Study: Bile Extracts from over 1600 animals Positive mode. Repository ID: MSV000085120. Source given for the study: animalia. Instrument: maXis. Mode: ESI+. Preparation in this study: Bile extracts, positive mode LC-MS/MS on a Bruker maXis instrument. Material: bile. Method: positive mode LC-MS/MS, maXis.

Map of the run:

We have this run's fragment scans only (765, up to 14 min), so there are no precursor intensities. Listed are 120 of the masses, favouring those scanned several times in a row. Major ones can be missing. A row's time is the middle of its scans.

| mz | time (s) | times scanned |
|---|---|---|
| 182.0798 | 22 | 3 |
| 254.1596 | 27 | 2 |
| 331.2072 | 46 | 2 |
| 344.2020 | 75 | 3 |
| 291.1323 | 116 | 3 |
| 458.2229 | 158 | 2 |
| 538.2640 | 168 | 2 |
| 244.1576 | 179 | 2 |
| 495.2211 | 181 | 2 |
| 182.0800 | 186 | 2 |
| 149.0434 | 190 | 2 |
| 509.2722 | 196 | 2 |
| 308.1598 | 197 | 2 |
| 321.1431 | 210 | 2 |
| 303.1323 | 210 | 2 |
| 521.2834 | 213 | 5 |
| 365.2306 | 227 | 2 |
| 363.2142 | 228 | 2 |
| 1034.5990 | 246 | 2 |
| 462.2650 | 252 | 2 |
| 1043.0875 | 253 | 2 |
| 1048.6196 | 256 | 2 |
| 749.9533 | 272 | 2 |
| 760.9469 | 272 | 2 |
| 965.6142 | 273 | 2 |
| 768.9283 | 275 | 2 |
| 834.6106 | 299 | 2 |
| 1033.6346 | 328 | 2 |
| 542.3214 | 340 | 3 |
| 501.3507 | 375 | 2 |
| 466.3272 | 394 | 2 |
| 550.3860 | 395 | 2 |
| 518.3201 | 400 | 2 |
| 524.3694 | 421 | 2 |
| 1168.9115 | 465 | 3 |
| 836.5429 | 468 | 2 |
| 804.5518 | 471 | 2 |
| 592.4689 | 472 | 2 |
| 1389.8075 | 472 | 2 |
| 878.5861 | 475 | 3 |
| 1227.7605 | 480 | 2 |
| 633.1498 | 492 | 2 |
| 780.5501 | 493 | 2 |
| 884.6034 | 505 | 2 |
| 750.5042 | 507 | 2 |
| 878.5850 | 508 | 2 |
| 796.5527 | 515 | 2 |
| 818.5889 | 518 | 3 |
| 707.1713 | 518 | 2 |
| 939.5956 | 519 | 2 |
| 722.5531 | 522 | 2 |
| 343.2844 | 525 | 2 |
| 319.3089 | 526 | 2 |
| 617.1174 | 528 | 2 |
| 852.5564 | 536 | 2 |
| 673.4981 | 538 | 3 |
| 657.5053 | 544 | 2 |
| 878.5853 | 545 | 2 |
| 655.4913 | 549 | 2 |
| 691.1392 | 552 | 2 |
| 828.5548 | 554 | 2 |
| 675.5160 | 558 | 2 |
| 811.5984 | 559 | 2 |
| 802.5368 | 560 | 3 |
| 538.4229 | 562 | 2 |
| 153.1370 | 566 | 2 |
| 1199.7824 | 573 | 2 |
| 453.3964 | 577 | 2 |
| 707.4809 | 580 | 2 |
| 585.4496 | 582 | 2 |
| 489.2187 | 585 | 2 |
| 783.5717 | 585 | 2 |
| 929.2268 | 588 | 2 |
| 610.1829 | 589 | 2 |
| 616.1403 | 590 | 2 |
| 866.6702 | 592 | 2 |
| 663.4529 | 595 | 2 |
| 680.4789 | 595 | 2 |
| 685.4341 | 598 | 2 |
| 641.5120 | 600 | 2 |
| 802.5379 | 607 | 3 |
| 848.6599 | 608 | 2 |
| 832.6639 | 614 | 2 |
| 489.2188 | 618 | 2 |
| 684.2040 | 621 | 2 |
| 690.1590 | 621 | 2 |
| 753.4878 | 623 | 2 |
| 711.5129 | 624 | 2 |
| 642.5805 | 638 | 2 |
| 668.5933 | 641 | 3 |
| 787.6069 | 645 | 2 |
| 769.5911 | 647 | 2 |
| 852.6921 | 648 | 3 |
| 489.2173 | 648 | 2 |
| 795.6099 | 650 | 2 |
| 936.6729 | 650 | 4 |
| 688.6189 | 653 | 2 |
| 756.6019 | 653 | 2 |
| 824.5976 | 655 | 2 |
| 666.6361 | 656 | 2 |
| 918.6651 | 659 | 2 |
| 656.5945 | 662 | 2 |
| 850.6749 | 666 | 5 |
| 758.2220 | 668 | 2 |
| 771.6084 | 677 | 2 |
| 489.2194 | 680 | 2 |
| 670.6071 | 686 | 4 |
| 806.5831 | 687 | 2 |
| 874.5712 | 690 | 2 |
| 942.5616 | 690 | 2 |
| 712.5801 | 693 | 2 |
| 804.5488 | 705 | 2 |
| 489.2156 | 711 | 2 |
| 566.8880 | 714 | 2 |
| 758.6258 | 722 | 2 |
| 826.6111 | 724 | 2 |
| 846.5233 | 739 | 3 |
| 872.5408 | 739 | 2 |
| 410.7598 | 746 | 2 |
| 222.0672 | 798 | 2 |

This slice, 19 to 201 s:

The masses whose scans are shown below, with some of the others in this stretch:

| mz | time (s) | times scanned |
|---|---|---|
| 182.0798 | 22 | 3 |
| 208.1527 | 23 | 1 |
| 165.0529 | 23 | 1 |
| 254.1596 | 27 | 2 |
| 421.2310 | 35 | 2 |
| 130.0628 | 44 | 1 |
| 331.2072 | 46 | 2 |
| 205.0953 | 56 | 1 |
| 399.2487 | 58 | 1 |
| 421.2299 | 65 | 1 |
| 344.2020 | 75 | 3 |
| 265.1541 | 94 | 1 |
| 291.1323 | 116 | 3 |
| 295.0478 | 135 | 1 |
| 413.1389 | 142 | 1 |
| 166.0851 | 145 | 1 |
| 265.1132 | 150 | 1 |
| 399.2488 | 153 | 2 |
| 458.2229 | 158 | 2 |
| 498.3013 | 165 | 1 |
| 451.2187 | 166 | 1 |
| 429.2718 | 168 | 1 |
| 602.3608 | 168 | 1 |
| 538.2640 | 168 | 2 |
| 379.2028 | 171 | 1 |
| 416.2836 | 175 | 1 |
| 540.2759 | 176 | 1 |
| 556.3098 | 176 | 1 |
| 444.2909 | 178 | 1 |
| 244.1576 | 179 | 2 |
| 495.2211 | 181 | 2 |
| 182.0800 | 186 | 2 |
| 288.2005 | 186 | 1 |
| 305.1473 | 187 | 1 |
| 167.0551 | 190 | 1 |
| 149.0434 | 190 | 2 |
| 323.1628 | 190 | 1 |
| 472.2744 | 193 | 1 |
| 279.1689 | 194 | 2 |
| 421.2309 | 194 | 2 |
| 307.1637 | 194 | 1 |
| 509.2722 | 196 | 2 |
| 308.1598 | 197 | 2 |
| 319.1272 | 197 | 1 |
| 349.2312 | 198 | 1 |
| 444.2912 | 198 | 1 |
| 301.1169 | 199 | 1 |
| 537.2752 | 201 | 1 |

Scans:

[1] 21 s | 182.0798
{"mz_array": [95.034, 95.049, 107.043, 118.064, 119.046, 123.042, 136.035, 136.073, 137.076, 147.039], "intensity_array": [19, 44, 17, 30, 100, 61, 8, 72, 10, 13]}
Assigned ions: 136.073 C8H10NO+, 123.042 C7H7O2+, 118.064 C8H8N+, 95.049 C6H7O+. Best structure, with high confidence: Tyrosine, NC(Cc1ccc(O)cc1)C(=O)O (C9H11NO3, [M+H]+). Estimated probability 0.91. Class: Carboxylic acids and derivatives.
Chance of each structure for C9H11NO3 [M+H]+: Tyrosine, NC(Cc1ccc(O)cc1)C(=O)O 0.91 | not listed 0.09

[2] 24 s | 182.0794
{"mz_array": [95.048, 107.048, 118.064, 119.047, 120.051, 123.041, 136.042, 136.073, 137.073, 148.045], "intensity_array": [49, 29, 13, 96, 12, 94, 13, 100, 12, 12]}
Tentative composition C9H12NO3+. This scan alone may not settle the call.

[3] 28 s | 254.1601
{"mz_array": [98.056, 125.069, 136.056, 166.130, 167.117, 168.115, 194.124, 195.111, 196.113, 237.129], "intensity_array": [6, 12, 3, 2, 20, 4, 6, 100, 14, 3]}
Tentatively Verpacamide A, NC(N)=NCCCC1NC(=O)C2CCCN2C1=O or a related isomer (C11H19N5O2, [M+H]+). Estimated probability 0.58. Class: Carboxylic acids and derivatives.

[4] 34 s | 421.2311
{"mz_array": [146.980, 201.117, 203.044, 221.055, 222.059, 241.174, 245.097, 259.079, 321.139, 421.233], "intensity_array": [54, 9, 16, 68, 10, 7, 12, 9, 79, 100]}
[M+Na]+ of C18H39O7P; best candidate, uncertain: Tri(butoxyethyl)phosphate, CCCCOCCOP(=O)(OCCOCCCC)OCCOCCCC. Estimated probability 0.58. Class: Organic phosphoric acids and derivatives.
Chance of each structure for C18H39O7P [M+Na]+: Tri(butoxyethyl)phosphate, CCCCOCCOP(=O)(OCCOCCCC)OCCOCCCC 0.65 | not listed 0.35

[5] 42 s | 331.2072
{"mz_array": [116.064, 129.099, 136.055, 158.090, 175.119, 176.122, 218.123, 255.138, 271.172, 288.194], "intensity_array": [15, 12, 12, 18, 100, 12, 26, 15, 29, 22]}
No confident match or formula.

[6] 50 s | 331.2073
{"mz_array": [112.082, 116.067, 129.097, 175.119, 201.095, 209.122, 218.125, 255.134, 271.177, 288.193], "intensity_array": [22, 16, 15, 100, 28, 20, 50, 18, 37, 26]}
Unassigned.

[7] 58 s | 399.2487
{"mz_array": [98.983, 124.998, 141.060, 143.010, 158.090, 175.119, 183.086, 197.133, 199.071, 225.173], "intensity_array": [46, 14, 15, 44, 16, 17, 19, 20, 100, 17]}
[M+H]+ of C18H39O7P; best candidate, uncertain: Tri(butoxyethyl)phosphate, CCCCOCCOP(=O)(OCCOCCCC)OCCOCCCC. This scan alone may not settle the call. Estimated probability 0.54.
Chance of each structure for C18H39O7P [M+H]+: Tri(butoxyethyl)phosphate, CCCCOCCOP(=O)(OCCOCCCC)OCCOCCCC 0.58 | tris[1-(2-methylpropoxy)ethyl] phosphate, CC(C)COC(C)OP(=O)(OC(C)OCC(C)C)OC(C)OCC(C)C 0.14 | not listed 0.28

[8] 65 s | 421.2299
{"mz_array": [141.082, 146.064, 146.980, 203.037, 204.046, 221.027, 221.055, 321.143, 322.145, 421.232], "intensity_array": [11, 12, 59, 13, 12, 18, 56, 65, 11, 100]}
Fragment formulas: 321.143 C12H27NaO6P+, 146.980 C2H5NaO4P+. [M+Na]+ of C18H39O7P; best candidate, uncertain: Tri(butoxyethyl)phosphate, CCCCOCCOP(=O)(OCCOCCCC)OCCOCCCC.

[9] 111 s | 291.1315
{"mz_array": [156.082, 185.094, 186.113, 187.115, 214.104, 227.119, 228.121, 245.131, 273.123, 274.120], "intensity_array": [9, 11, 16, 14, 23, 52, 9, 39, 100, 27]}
Ion C15H19N2O4+, likely [M+H]+ of C15H18N2O4; structure open. This scan alone may not settle the call. Estimated probability 0.71.

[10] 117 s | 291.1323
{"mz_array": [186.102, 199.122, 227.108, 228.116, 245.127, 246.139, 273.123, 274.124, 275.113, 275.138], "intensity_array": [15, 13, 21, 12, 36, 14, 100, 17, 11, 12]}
Ion C15H19N2O4+, likely [M+H]+ of C15H18N2O4; structure open. Estimated probability 0.78.

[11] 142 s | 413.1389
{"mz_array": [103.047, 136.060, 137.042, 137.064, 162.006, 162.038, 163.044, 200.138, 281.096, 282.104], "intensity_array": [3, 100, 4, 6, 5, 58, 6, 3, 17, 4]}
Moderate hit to N6-Threonylcarbamoyladenosine, CC(O)C(NC(=O)Nc1ncnc2c1ncn2C1OC(CO)C(O)C1O)C(=O)O; C15H20N6O8 as [M+H]+. The formula is firmer than the structure. Class: Purine nucleosides.

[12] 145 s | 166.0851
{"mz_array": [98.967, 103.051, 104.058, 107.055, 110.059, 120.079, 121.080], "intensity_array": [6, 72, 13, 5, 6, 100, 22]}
Tentative composition C9H12NO2+. This scan alone may not settle the call. Some main peaks are unassigned, so the spectrum may be mixed.

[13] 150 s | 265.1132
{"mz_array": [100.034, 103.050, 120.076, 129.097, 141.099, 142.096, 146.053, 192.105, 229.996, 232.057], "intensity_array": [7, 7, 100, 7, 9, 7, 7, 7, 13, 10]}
Tentative composition C11H18N2NaO4+. This ion alone may not settle the call.

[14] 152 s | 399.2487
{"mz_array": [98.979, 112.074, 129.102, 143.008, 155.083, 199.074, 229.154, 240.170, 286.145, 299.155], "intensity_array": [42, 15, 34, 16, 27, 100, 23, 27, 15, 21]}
No confident match or formula.

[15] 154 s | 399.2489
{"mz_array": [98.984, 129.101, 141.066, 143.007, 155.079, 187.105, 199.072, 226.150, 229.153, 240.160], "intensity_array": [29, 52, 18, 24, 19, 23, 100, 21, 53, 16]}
Unassigned.

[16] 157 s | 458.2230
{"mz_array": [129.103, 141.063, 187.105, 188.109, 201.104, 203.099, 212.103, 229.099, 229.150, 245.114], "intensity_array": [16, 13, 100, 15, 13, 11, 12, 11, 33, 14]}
Low-mass fragments fit 129.103 C6H13N2O+.

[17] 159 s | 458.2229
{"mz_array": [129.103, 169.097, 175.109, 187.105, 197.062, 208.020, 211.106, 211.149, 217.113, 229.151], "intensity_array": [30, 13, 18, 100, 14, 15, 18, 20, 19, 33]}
Unassigned.

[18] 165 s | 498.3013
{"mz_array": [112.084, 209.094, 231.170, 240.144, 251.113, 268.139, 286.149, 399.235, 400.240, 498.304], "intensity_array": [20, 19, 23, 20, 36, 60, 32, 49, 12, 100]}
Fragments: 286.149 C11H20N5O4+, 268.139 C11H18N5O3+, 251.113 C11H15N4O3+. Ion C22H40N7O6+, likely [M+H]+ of C22H39N7O6; structure open. Estimated probability 0.96.
Chance of each structure for C22H39N7O6 [M+H]+: CC(C)CC(NC(=O)C(CCCNC(=N)N)NC(=O)C1CCC(=O)N1)C(=O)NC(C(=O)O)C(C)C (in silico) 0.12 | CCC(C)C(NC(=O)C(CCCNC(=N)N)NC(=O)C1CCC(=O)N1)C(=O)NC(C(=O)O)C(C)C (in silico) 0.05 | not listed 0.83

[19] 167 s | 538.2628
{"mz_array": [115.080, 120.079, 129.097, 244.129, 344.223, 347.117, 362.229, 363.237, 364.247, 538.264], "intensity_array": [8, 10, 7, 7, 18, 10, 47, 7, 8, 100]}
Losses from the precursor: C6H8O6 to 362.229.

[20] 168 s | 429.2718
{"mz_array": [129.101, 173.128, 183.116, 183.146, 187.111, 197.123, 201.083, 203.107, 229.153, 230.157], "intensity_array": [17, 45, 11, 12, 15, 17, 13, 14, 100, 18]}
Ion C20H37N4O6+, likely [M+H]+ of C20H36N4O6; structure open. This scan alone may not settle the call. Estimated probability 0.73.

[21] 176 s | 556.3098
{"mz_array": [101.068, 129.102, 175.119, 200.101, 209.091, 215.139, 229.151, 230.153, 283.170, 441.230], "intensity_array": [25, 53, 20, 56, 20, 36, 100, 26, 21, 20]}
Ion C29H42N5O6+, likely [M+H]+ of C29H41N5O6; structure open. Estimated probability 0.91. Class: Polypeptides. This scan alone may not settle the call.
Chance of each structure for C29H41N5O6 [M+H]+: CC(C)C(NC(=O)C(N)Cc1ccccc1)C(=O)N1CCCC1C(=O)N1CCCC1C(=O)N1CCCC1C(=O)O (in silico) 0.09 | CC(C)C(N)C(=O)NC(Cc1ccccc1)C(=O)N1CCCC1C(=O)N1CCCC1C(=O)N1CCCC1C(=O)O (in silico) 0.04 | not listed 0.87

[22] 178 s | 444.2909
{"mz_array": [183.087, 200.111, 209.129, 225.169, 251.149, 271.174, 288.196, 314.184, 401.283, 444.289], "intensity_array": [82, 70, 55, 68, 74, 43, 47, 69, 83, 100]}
Losses from the precursor: HNCO to 401.283.

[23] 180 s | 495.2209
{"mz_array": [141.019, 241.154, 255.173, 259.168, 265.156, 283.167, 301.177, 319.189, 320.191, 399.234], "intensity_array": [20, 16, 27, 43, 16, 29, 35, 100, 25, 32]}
Tentative composition C25H35O10+. Estimated probability 0.72.

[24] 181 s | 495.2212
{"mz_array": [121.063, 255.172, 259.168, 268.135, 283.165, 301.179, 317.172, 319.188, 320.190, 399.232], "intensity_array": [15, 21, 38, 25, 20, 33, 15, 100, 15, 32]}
Tentative composition C25H35O10+. Estimated probability 0.72.

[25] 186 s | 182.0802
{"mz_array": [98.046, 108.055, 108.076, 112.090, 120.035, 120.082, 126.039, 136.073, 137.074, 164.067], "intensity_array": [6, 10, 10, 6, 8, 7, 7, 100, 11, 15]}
Tentative composition C9H12NO3+.

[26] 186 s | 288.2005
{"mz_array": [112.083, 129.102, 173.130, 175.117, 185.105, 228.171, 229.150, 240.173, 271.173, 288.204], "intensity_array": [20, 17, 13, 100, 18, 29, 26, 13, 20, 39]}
Losses from the precursor: NH3 to 271.173.

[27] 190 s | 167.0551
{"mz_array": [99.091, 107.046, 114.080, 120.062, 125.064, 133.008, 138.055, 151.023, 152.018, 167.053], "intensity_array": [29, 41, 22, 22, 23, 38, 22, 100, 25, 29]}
Tentative composition C5H11O6+. This scan alone may not settle the call. Some main peaks are unassigned, so the spectrum may be mixed.

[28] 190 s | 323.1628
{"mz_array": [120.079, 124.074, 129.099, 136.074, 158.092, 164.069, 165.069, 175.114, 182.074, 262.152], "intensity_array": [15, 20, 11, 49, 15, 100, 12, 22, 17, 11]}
Candidate ion formulas, none certain: C13H27N2O5S+, score 0.22.

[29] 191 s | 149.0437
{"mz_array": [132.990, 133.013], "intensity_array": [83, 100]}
Tentative composition C5H9O5+. This ion alone may not settle the call. Estimated probability 0.81.

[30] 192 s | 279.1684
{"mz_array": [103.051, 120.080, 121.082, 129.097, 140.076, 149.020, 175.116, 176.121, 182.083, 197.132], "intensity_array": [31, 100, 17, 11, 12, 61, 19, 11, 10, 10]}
Tentatively 2-[[(2S)-2-amino-3-phenylpropanoyl]amino]hexanoic acid, CCCCC(NC(=O)C(N)Cc1ccccc1)C(=O)O or a related isomer (C15H22N2O3, [M+H]+). Estimated probability 0.52. Class: Carboxylic acids and derivatives. This scan alone may not settle the call.

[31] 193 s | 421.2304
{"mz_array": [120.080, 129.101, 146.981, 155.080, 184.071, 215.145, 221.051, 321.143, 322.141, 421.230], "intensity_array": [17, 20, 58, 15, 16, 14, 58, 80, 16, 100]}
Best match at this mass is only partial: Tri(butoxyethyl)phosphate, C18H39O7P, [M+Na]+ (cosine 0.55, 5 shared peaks).

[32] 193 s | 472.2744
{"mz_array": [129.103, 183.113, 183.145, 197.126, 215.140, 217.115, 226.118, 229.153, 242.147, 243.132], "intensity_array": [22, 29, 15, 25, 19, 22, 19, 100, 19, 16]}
Low-mass fragments fit 129.103 C6H13N2O+.

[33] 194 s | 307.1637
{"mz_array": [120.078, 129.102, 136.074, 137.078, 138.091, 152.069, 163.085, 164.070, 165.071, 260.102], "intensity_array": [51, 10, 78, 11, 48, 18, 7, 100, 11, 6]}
The ion is C16H23N2O4+. This scan alone may not settle the call. Estimated probability 0.95.

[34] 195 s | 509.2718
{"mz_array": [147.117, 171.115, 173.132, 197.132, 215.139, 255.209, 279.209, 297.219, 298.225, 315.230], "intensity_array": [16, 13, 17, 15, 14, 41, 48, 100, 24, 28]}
Tentative composition C27H41O9+. This scan alone may not settle the call. Estimated probability 0.77.

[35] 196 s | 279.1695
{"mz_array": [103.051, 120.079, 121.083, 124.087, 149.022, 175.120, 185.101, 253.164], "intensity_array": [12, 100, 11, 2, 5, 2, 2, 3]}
Tentatively 2-[[(2S)-2-amino-3-phenylpropanoyl]amino]hexanoic acid, CCCCC(NC(=O)C(N)Cc1ccccc1)C(=O)O or a related isomer (C15H22N2O3, [M+H]+). Estimated probability 0.52. Class: Carboxylic acids and derivatives.

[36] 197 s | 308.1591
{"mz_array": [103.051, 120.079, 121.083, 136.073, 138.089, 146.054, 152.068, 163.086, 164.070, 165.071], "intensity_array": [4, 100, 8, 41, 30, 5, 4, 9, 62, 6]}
Tentative composition C15H22N3O4+. Estimated probability 0.67.

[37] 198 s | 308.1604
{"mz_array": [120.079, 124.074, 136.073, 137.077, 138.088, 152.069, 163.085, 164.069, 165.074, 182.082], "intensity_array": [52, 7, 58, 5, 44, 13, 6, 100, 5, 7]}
Tentative composition C15H22N3O4+. Estimated probability 0.67.

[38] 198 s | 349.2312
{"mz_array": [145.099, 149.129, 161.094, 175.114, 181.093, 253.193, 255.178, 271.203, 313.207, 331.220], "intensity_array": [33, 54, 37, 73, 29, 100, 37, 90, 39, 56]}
Losses from the precursor: H2O to 331.220, 2 H2O to 313.207.

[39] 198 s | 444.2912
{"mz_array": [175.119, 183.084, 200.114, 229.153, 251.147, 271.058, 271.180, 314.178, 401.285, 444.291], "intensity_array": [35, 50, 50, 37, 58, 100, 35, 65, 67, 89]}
Losses from the precursor: HNCO to 401.285.

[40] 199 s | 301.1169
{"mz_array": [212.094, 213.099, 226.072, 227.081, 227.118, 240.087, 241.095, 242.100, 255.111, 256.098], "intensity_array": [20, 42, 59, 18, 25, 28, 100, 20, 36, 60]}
Peaks explained: 255.111 C15H15N2O2+, 241.095 C14H13N2O2+, 227.118 C14H15N2O+, 227.081 C13H11N2O2+, 213.099 C13H13N2O+. Ion C16H17N2O4+, likely [M+H]+ of C16H16N2O4; structure open. Estimated probability 0.72.
Chance of each structure for C16H16N2O4 [M+H]+: C=CC1=C(C)C(=CC2=NC(=O)C(CCC(=O)O)=C2C)NC1=O 0.15 | CCc1cc(=O)n(C)c2c1C(=O)C1=C(NC(O)C=C1C)C2=O 0.04 | not listed 0.81

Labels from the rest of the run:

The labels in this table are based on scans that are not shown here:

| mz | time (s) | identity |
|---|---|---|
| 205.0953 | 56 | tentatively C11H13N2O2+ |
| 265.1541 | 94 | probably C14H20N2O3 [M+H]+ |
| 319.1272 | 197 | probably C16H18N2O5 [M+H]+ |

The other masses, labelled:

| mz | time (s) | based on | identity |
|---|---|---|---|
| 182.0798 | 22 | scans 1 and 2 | Tyrosine, C9H11NO3 [M+H]+ |
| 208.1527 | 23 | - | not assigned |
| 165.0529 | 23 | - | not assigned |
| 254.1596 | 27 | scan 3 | tentatively Verpacamide A or an isomer, C11H19N5O2 [M+H]+ |
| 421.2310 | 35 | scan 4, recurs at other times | tentatively Tri(butoxyethyl)phosphate, C18H39O7P [M+Na]+, usually a lab contaminant (perhaps background, or a peak's tail) |
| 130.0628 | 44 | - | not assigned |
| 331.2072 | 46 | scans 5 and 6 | not assigned |
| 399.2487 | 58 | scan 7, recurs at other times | tentatively Tri(butoxyethyl)phosphate, C18H39O7P [M+H]+, usually a lab contaminant (perhaps background, or a peak's tail) |
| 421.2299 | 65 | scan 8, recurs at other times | tentatively Tri(butoxyethyl)phosphate, C18H39O7P [M+Na]+, usually a lab contaminant (perhaps background, or a peak's tail) |
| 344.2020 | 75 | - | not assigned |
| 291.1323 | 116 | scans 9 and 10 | probably C15H18N2O4 [M+H]+ |
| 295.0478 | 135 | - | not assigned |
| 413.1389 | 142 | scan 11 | tentatively N6-Threonylcarbamoyladenosine or an isomer, C15H20N6O8 [M+H]+ |
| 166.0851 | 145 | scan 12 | tentatively C9H12NO2+ (the spectrum may be mixed) |
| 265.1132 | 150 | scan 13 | tentatively C11H18N2NaO4+ |
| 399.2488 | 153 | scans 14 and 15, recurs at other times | not assigned (perhaps background, or a peak's tail) |
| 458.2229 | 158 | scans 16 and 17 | not assigned |
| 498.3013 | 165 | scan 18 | probably C22H39N7O6 [M+H]+ |
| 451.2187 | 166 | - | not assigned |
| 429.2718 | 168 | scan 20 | probably C20H36N4O6 [M+H]+ |
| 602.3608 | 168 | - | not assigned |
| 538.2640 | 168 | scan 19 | not assigned |
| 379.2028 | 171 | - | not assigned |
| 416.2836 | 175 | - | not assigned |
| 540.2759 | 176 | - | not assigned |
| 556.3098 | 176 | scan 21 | probably C29H41N5O6 [M+H]+ |
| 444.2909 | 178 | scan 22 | not assigned |
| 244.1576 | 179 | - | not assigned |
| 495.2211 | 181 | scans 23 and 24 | tentatively C25H35O10+ |
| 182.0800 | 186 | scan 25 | tentatively C9H12NO3+ |
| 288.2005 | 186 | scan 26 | not assigned |
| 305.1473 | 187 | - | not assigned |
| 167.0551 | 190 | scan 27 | tentatively C5H11O6+ (the spectrum may be mixed) |
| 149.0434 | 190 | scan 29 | tentatively C5H9O5+ |
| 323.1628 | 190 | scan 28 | not assigned |
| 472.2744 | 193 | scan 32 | not assigned |
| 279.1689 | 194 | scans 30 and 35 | tentatively 2-[[(2S)-2-amino-3-phenylpropanoyl]amino]hexanoic acid or an isomer, C15H22N2O3 [M+H]+ |
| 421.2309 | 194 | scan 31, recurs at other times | not assigned (perhaps background, or a peak's tail) |
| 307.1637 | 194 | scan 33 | probably C16H23N2O4+ |
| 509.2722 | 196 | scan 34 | tentatively C27H41O9+ |
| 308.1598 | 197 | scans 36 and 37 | tentatively C15H22N3O4+ |
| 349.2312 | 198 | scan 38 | not assigned |
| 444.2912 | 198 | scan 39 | not assigned |
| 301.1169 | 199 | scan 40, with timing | probably [M+H-H2O]+ of the molecule that gives 319.1272 (C16H18N2O5) |
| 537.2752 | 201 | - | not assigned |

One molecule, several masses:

- At 197 s, 2 masses probably come from one molecule, C16H18N2O5: 319.1272 [M+H]+ and 301.1169 [M+H-H2O]+.